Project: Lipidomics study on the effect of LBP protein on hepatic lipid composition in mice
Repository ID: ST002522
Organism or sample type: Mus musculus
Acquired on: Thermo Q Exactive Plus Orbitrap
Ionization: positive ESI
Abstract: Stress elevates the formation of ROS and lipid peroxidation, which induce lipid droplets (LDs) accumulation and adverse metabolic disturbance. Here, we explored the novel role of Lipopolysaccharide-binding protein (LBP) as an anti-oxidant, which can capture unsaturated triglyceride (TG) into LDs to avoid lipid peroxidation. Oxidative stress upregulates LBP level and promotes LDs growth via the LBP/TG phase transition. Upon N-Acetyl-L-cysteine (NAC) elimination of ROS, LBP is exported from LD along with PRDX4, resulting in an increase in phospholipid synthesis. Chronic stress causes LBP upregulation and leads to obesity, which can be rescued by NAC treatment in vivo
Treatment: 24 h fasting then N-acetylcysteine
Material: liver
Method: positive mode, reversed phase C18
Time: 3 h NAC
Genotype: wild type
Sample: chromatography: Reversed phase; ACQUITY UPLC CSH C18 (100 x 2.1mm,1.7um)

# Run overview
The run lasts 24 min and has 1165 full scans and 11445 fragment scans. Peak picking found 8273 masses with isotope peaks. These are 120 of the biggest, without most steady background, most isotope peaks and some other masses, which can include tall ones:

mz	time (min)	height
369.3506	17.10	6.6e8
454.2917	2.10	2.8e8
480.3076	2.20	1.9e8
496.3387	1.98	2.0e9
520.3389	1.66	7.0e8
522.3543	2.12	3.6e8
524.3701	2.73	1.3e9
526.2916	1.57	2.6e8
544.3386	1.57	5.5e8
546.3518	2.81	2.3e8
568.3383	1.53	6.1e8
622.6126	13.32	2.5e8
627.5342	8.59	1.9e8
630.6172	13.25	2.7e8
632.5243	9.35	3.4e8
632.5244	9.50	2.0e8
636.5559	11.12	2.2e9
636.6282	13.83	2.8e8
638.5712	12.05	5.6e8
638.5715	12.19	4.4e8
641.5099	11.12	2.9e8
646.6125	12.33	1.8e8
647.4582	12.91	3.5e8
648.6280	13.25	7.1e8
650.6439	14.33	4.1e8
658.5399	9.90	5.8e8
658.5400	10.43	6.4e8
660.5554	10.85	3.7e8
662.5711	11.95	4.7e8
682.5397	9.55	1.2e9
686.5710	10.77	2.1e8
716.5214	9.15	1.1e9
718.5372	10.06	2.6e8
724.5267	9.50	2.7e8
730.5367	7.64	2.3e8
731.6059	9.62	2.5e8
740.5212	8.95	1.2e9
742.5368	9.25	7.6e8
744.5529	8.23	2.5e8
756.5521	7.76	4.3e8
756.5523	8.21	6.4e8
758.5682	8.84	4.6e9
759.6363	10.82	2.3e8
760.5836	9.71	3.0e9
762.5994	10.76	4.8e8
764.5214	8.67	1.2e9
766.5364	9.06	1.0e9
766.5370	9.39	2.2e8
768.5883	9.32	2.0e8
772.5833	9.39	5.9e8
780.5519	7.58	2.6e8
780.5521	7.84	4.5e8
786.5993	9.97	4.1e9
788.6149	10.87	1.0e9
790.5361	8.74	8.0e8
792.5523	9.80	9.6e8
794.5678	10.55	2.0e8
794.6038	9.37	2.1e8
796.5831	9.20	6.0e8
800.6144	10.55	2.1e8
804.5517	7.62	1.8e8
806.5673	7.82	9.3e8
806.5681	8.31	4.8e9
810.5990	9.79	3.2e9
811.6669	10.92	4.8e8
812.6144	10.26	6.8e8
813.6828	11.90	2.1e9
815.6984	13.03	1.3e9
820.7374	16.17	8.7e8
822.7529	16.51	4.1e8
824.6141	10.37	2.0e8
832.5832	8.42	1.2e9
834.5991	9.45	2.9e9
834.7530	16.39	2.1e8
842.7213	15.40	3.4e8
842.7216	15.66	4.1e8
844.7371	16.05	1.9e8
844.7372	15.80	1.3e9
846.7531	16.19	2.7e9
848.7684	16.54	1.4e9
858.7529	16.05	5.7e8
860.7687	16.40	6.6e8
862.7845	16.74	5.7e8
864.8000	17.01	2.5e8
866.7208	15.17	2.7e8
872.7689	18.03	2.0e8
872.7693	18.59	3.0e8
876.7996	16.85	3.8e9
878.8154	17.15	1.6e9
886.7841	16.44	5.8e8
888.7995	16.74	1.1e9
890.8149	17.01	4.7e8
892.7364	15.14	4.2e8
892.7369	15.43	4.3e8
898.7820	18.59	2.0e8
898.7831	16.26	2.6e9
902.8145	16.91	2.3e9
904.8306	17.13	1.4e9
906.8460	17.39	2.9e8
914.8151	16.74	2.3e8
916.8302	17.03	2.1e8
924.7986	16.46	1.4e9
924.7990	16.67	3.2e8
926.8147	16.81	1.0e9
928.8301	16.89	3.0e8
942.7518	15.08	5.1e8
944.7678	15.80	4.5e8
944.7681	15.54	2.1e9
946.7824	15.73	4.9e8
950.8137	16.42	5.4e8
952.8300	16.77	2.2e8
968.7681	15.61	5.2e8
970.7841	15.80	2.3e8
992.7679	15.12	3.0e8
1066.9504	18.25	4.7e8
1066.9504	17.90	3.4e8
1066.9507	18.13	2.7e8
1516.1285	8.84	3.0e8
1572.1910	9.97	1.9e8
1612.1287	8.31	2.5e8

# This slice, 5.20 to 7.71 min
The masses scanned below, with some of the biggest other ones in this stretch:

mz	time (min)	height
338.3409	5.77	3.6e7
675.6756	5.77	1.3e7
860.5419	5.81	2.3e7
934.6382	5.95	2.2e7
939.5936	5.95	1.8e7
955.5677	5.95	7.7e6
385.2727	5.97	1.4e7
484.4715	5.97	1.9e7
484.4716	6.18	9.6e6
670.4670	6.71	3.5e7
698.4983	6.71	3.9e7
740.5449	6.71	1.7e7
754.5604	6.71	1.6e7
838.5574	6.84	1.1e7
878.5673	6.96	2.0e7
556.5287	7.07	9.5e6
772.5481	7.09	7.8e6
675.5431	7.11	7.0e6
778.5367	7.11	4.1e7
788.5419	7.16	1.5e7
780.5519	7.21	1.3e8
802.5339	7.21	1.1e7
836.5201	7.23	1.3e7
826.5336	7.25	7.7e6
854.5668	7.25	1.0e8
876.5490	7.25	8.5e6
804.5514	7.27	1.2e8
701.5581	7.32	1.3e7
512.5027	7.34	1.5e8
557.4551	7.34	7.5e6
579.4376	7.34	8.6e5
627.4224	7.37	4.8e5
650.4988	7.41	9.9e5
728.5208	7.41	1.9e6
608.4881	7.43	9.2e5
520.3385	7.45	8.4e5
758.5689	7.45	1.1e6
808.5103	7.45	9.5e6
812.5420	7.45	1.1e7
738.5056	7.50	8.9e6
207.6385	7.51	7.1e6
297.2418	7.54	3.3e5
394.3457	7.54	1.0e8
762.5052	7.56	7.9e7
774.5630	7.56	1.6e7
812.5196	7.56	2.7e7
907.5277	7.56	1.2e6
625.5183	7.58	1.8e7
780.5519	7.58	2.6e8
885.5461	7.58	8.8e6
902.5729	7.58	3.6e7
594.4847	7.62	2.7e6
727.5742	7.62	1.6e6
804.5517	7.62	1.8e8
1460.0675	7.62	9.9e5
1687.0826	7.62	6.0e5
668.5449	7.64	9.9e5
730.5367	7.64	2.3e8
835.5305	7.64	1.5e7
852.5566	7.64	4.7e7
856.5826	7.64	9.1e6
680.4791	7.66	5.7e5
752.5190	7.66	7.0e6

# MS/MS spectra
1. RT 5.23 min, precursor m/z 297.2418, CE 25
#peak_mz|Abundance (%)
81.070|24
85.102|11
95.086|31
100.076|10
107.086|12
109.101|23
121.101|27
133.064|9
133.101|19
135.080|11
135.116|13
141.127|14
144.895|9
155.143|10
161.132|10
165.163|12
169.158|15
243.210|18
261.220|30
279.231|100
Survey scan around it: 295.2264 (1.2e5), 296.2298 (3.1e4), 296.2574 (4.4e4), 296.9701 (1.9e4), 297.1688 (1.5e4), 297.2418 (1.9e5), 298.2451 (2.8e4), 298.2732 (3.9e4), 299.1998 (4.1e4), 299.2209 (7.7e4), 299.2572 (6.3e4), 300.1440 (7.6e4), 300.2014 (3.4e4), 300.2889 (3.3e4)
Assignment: The ion is C18H33O3+. (p = 1.00).
Annotated peaks:
  169.158 = C11H21O+
  165.163 = C12H21+
  155.143 = C10H19O+
  141.127 = C9H17O+
  135.116 = C10H15+
  135.080 = C9H11O+
  133.101 = C10H13+
  121.101 = C9H13+
  109.101 = C8H13+
  107.086 = C8H11+
  95.086 = C7H11+
  85.102 = C6H13+
  81.070 = C6H9+

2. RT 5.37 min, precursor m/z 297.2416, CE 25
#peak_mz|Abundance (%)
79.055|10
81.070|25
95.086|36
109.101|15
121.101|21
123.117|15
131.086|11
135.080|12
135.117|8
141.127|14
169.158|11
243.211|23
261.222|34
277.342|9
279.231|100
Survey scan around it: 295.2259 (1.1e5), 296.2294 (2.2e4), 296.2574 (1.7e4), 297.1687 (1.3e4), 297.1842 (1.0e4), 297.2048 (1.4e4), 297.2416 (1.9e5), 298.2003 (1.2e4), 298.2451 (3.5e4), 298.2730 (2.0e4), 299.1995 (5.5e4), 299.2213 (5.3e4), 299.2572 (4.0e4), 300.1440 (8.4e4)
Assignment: The ion is C18H33O3+. (p = 1.00).
Annotated peaks:
  261.222 = C18H29O+ loss of 2 H2O
  243.211 = C18H27+ loss of 3 H2O
  169.158 = C11H21O+
  141.127 = C9H17O+
  135.117 = C10H15+
  135.080 = C9H11O+
  131.086 = C10H11+
  123.117 = C9H15+
  121.101 = C9H13+
  109.101 = C8H13+
  95.086 = C7H11+
  81.070 = C6H9+
  79.055 = C6H7+

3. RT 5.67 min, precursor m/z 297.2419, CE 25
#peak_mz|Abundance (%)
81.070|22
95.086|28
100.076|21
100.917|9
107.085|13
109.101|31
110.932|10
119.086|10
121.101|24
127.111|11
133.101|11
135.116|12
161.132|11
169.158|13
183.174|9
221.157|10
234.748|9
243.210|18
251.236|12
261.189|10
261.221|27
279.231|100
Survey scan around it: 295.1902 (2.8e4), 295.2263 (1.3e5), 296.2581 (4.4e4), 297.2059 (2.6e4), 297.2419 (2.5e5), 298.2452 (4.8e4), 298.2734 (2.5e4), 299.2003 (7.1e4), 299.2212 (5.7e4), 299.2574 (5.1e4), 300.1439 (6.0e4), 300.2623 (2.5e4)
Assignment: The ion is C18H33O3+. (p = 1.00).
Annotated peaks:
  279.231 = C18H31O2+ loss of H2O
  261.221 = C18H29O+ loss of 2 H2O
  243.210 = C18H27+ loss of 3 H2O
  183.174 = C12H23O+
  169.158 = C11H21O+
  161.132 = C12H17+
  135.116 = C10H15+
  133.101 = C10H13+
  127.111 = C8H15O+
  121.101 = C9H13+
  119.086 = C9H11+
  109.101 = C8H13+
  107.085 = C8H11+
  95.086 = C7H11+
  81.070 = C6H9+

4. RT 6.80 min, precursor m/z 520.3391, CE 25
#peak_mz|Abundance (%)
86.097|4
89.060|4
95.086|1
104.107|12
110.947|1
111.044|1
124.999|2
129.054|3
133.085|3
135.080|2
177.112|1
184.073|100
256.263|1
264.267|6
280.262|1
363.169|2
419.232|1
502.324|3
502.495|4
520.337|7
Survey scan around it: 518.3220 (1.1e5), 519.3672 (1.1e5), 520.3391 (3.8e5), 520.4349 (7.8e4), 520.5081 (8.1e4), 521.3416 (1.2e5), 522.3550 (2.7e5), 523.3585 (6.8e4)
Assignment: LPC 18:2, C26H50NO7P, [M+H]+; lysophosphatidylcholine by its class-specific fragments. Double-bond position and branching are not determined.
Annotated peaks:
  520.337 = C26H51NO7P+ (precursor)
  184.073 = C5H15NO4P+
  104.107 = C5H14NO+
  86.097 = C5H12N+

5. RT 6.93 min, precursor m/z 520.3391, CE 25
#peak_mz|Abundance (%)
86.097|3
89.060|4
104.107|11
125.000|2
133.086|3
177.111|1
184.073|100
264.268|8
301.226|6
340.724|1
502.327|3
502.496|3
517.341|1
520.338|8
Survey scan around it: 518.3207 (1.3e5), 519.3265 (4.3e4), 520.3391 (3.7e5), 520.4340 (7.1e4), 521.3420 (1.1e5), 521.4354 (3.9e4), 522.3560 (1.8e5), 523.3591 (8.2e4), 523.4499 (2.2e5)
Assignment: LPC 18:2, C26H50NO7P, [M+H]+; lysophosphatidylcholine by its class-specific fragments.
Annotated peaks:
  520.338 = C26H51NO7P+ (precursor)
  264.268 = C18H34N+
  184.073 = C5H15NO4P+
  104.107 = C5H14NO+

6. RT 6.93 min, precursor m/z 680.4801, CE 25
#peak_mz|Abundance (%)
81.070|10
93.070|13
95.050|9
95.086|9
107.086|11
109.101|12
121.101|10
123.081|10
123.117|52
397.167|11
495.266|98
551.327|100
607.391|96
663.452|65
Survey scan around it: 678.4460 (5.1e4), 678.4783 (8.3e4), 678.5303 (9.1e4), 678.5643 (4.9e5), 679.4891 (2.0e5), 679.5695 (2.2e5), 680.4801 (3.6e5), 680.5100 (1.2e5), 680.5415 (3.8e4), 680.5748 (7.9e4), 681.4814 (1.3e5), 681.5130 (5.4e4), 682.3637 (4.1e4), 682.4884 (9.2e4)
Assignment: The ion is C42H67NO4P+. Another ion of the same compound would help confirm this. (p = 0.97).
Annotated peaks:
  607.391 = C38H56O4P+ loss of C4H11N
  551.327 = C34H48O4P+
  495.266 = C30H40O4P+
  123.117 = C9H15+
  123.081 = C8H11O+
  121.101 = C9H13+
  109.101 = C8H13+
  107.086 = C8H11+
  95.086 = C7H11+
  95.050 = C6H7O+
  93.070 = C7H9+
  81.070 = C6H9+

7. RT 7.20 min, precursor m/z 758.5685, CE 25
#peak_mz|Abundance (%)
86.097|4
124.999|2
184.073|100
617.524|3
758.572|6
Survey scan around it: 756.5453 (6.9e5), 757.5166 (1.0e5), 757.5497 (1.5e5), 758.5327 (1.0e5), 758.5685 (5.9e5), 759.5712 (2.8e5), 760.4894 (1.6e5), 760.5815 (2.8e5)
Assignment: Lipid PC 34:2 (C42H80NO8P, [M+H]+); chains and positions are not fixed. (p = 0.99).
Annotated peaks:
  758.572 = C42H81NO8P+ (precursor)
  184.073 = C5H15NO4P+

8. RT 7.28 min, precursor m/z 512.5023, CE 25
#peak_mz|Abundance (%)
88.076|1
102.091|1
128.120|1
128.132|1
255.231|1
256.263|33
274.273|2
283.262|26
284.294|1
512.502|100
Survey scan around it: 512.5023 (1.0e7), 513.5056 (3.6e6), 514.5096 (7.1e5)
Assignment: The ion is C32H66NO3+. This scan alone may not settle the call.

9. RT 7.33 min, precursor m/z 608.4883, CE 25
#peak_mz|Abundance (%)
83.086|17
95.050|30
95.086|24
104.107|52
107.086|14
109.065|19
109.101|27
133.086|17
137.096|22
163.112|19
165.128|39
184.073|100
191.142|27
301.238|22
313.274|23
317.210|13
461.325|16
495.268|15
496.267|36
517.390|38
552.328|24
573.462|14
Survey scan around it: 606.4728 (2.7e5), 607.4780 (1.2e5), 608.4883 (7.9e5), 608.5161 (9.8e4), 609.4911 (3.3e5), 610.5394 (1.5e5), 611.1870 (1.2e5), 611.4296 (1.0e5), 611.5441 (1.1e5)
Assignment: Low-mass fragments fit 165.128 C11H17O+, 109.101 C8H13+, 109.065 C7H9O+, 107.086 C8H11+, 104.107 C5H14NO+, 95.086 C7H11+, 95.050 C6H7O+, 83.086 C6H11+.

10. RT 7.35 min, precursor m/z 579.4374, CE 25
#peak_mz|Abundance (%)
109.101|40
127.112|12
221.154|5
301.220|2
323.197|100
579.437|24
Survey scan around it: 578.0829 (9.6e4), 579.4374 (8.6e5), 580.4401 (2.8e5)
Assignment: The ion is C36H60NaO4+. Another ion of the same compound would help confirm this.

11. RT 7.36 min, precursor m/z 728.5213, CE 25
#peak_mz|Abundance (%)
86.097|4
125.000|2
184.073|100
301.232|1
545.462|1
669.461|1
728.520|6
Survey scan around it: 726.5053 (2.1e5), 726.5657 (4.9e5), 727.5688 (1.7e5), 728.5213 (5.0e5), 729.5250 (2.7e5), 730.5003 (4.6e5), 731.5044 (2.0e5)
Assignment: Fragments are those of a phosphatidylcholine. Mass fits PC 32:3, C40H74NO8P, as [M+H]+. Only the total of carbons and double bonds is known.
Annotated peaks:
  728.520 = C40H75NO8P+ (precursor)
  184.073 = C5H15NO4P+

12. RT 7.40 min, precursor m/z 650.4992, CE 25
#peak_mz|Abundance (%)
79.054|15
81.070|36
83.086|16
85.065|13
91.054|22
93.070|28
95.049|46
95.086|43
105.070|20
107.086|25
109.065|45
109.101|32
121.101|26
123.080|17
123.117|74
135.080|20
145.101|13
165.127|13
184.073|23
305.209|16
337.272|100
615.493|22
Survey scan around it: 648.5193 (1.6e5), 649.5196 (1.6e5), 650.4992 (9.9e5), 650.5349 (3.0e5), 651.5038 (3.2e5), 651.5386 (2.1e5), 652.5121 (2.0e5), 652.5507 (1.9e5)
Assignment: Low-mass fragments fit 145.101 C11H13+, 123.117 C9H15+, 121.101 C9H13+, 109.101 C8H13+, 109.065 C7H9O+, 107.086 C8H11+, 105.070 C8H9+, 95.086 C7H11+, 95.049 C6H7O+, 93.070 C7H9+, 91.054 C7H7+, 85.065 C5H9O+, 83.086 C6H11+, 81.070 C6H9+, 79.054 C6H7+.

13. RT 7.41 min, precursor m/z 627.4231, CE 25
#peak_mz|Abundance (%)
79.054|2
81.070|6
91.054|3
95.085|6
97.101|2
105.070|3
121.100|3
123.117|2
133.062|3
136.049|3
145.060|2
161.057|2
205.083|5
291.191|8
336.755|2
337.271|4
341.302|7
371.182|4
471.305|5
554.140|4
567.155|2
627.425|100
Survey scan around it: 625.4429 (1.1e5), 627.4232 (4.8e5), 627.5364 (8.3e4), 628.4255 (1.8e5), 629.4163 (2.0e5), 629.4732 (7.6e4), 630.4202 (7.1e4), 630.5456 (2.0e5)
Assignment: Low-mass fragments fit 123.117 C9H15+, 105.070 C8H9+, 97.101 C7H13+, 95.085 C7H11+, 91.054 C7H7+, 81.070 C6H9+, 79.054 C6H7+.

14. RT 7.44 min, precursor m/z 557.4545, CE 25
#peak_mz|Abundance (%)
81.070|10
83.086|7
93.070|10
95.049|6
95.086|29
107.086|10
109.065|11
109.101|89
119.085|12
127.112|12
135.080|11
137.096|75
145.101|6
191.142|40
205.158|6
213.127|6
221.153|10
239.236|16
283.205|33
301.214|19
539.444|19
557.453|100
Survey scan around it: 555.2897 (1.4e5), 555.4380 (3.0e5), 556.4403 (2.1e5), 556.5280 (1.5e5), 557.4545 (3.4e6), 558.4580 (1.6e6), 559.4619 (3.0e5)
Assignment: Precursor loses H2O to 539.444. Low-mass fragments fit 145.101 C11H13+, 119.085 C9H11+, 109.101 C8H13+, 109.065 C7H9O+, 107.086 C8H11+, 95.086 C7H11+, 95.049 C6H7O+, 93.070 C7H9+, 83.086 C6H11+, 81.070 C6H9+.

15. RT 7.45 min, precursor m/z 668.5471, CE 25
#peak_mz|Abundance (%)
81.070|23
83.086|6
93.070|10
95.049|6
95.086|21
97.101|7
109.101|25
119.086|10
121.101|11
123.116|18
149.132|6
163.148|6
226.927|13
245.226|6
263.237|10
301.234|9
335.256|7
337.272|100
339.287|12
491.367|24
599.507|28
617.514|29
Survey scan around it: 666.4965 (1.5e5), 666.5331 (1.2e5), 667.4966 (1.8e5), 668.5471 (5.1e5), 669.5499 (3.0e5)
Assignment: The ion is C39H74NO7+.

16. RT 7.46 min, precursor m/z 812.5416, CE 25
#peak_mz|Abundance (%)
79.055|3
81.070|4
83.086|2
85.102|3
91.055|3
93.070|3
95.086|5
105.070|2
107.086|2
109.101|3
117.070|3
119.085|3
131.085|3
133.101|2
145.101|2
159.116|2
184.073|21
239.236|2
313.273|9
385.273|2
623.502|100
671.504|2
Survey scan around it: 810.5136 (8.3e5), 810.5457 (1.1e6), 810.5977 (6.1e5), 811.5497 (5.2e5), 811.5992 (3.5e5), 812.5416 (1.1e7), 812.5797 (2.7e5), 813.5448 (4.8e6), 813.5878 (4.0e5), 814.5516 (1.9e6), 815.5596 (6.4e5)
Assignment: The ion is C44H79NO10P+. (p = 0.98). Class: Glycerophospholipids.
Annotated peaks:
  184.073 = C5H15NO4P+
  95.086 = C7H11+
  81.070 = C6H9+

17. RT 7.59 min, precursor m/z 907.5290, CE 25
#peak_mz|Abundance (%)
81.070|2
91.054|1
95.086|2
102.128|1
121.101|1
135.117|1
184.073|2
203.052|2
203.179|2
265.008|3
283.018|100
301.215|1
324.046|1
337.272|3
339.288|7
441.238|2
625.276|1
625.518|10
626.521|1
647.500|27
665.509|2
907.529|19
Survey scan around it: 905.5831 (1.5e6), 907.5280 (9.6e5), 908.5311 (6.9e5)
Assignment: C47H81NaO13P+; most likely C47H81O13P as [M+Na]+. No structure assigned. (p = 0.98). Class: Glycerophospholipids.
Annotated peaks:
  907.529 = C47H81NaO13P+ (precursor)
  339.288 = C19H40NaO3+
  283.018 = C6H13NaO9P+

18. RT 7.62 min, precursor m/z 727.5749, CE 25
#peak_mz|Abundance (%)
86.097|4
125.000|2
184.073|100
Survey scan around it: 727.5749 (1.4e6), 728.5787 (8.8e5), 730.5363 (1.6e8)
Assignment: C41H80N2O6P+; most likely C41H79N2O6P as [M+H]+. No structure assigned. (p = 0.98). Class: Sphingolipids.
Annotated peaks:
  184.073 = C5H15NO4P+

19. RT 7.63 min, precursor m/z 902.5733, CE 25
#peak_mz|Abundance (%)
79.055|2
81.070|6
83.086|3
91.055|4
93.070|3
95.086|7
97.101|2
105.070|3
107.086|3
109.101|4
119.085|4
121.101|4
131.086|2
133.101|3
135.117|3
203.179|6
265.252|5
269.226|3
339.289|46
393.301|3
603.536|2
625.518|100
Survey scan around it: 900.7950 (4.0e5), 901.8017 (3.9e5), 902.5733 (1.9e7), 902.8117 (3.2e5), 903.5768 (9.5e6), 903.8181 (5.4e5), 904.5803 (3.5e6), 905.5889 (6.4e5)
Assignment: Appears at about the same time as scan 17, and together they fit one molecule, C47H81O13P, as [M+Na]+ there and [M+NH4]+ here. phosphatidylinositol; PI 38:5; C47H81O13P; [M+NH4]+.
Annotated peaks:
  339.289 = C21H39O3+
  203.179 = C15H23+
  119.085 = C9H11+
  95.086 = C7H11+
  81.070 = C6H9+

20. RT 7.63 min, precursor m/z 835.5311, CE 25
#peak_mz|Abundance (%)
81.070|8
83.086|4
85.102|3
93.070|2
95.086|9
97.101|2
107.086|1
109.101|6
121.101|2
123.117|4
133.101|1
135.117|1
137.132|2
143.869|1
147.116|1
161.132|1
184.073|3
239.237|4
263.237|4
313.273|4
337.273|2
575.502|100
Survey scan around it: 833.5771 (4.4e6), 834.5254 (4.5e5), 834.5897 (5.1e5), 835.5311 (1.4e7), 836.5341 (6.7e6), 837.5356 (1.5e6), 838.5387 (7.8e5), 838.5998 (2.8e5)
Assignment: C43H80O13P+; most likely C43H79O13P as [M+H]+. No structure assigned. (p = 0.98). Class: Glycerophospholipids.
Annotated peaks:
  575.502 = C37H67O4+
  239.237 = C16H31O+
  109.101 = C8H13+
  95.086 = C7H11+
  81.070 = C6H9+

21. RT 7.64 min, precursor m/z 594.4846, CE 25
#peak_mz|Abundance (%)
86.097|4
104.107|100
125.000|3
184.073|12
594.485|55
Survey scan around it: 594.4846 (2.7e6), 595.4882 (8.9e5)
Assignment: The ion is C32H69NO6P+. (p = 1.00). Class: Glycerophospholipids.
Annotated peaks:
  594.485 = C32H69NO6P+ (precursor)
  184.073 = C5H15NO4P+
  104.107 = C5H14NO+
  86.097 = C5H12N+

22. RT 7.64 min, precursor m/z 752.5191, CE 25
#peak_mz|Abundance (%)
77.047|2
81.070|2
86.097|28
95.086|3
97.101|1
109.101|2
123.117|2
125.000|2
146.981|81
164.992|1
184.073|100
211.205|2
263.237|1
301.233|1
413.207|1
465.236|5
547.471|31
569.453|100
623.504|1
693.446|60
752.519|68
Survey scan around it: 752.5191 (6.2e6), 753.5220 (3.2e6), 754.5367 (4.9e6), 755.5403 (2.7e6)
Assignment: The ion is C40H76NNaO8P+. (p = 0.99). Class: Glycerophospholipids.
Annotated peaks:
  752.519 = C40H76NNaO8P+ (precursor)
  693.446 = C37H67NaO8P+ loss of C3H9N
  146.981 = C2H5NaO4P+
  86.097 = C5H12N+

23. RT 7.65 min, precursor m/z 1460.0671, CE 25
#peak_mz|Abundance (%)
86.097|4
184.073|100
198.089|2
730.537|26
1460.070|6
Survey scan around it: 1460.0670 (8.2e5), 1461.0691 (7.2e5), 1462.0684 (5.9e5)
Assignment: Elutes with scan 22, and together they fit one molecule, C40H76NO8P, as [M+Na]+ there and [2M+H]+ here. Lipid PC 32:2 (C40H76NO8P, [2M+H]+); chains and positions are not fixed. Another ion of the same compound would help confirm this. (p = 0.91).
Annotated peaks:
  1460.070 = C80H153N2O16P2+ (precursor)
  184.073 = C5H15NO4P+

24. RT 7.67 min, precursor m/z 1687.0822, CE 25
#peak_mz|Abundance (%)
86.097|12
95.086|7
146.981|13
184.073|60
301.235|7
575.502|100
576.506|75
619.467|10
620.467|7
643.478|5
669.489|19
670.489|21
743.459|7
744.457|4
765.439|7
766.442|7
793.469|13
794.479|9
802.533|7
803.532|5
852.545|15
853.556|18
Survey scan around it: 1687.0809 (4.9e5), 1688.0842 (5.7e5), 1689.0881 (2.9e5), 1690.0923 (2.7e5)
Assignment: Appears at about the same time as scan 20, and the two masses fit one molecule, C43H79O13P, as [M+H]+ there and [2M+NH4]+ here. That would make the ion C86H162NO26P2+.

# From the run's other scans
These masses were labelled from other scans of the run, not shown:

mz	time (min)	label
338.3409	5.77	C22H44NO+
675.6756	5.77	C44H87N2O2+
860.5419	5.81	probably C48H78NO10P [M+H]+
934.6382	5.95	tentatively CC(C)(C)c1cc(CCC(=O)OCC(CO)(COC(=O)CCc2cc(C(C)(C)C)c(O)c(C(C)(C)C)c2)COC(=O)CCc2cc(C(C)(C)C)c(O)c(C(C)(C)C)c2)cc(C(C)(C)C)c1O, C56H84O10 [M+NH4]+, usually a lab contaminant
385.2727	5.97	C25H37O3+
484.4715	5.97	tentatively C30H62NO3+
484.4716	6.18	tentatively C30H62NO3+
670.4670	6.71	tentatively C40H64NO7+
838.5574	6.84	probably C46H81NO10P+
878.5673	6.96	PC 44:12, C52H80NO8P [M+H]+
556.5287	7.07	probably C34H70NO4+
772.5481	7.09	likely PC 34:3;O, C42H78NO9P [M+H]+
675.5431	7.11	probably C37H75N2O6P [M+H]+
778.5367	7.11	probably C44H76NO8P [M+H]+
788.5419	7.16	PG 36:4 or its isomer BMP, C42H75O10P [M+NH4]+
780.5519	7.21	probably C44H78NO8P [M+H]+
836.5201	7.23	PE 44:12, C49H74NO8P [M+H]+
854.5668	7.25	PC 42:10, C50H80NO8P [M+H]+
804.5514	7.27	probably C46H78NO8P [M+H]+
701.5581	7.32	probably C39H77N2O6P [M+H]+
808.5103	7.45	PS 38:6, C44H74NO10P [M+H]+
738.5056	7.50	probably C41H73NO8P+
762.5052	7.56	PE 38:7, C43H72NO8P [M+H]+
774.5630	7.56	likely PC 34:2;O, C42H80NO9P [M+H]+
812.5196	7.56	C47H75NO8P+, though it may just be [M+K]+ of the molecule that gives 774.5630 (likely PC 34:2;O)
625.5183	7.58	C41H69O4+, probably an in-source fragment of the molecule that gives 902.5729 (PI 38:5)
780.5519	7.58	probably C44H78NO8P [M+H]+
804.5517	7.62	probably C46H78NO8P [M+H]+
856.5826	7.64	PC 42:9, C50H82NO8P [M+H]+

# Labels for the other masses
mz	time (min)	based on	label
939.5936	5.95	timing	probably [M+Na]+ of the molecule that gives 934.6382 (C56H84O10), usually a lab contaminant
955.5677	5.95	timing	probably [M+K]+ of the molecule that gives 934.6382 (C56H84O10), usually a lab contaminant
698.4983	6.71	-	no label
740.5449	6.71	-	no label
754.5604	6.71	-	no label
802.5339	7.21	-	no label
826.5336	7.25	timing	probably [M+Na]+ of the molecule that gives 804.5514 (C46H78NO8P)
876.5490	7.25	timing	probably [M+Na]+ of the molecule that gives 854.5668 (PC 42:10)
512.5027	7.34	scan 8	probably C32H66NO3+
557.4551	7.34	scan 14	no label
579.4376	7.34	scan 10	probably C36H60NaO4+
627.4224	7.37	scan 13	no label
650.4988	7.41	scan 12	no label
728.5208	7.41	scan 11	PC 32:3, C40H74NO8P [M+H]+
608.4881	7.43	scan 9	no label
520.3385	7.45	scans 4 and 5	LPC 18:2, C26H50NO7P [M+H]+
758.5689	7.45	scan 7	PC 34:2, C42H80NO8P [M+H]+
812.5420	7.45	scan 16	C44H79NO10P+
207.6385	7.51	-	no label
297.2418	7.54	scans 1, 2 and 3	C18H33O3+
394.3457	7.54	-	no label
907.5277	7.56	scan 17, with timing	probably [M+Na]+ of the molecule that gives 902.5729 (PI 38:5)
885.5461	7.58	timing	probably [M+H]+ of the molecule that gives 902.5729 (PI 38:5)
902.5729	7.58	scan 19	PI 38:5, C47H81O13P [M+NH4]+
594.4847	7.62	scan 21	C32H69NO6P+
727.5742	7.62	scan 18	probably C41H79N2O6P [M+H]+
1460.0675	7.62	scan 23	likely PC 32:2, C40H76NO8P [2M+H]+
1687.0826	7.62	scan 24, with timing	probably [2M+NH4]+ of the molecule that gives 835.5305 (C43H79O13P)
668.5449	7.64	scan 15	probably C39H74NO7+
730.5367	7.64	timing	probably [M+H]+ of the molecule that gives 1460.0675 (likely PC 32:2)
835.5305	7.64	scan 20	probably C43H79O13P [M+H]+
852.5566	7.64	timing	probably [M+NH4]+ of the molecule that gives 835.5305 (C43H79O13P)
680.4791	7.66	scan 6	probably C42H67NO4P+
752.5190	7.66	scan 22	C40H76NNaO8P+

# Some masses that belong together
- At 5.95 min, 3 masses probably come from one molecule, tentatively CC(C)(C)c1cc(CCC(=O)OCC(CO)(COC(=O)CCc2cc(C(C)(C)C)c(O)c(C(C)(C)C)c2)COC(=O)CCc2cc(C(C)(C)C)c(O)c(C(C)(C)C)c2)cc(C(C)(C)C)c1O (C56H84O10), usually a lab contaminant: 934.6382 [M+NH4]+, 939.5936 [M+Na]+ and 955.5677 [M+K]+.
- At 7.25 min, 2 masses probably come from one molecule, PC 42:10 (C50H80NO8P): 854.5668 [M+H]+ and 876.5490 [M+Na]+.
- At 7.27 min, 2 masses probably come from one molecule, C46H78NO8P: 804.5514 [M+H]+ and 826.5336 [M+Na]+.
- At 7.58 min, 4 masses probably come from one molecule, PI 38:5 (C47H81O13P): 902.5729 [M+NH4]+, 885.5461 [M+H]+, 907.5277 [M+Na]+ and 625.5183 fragment.
- At 7.62 min, 2 masses probably come from one molecule, likely PC 32:2 (C40H76NO8P): 1460.0675 [2M+H]+ and 730.5367 [M+H]+.
- At 7.64 min, 3 masses probably come from one molecule, C43H79O13P: 835.5305 [M+H]+, 852.5566 [M+NH4]+ and 1687.0826 [2M+NH4]+.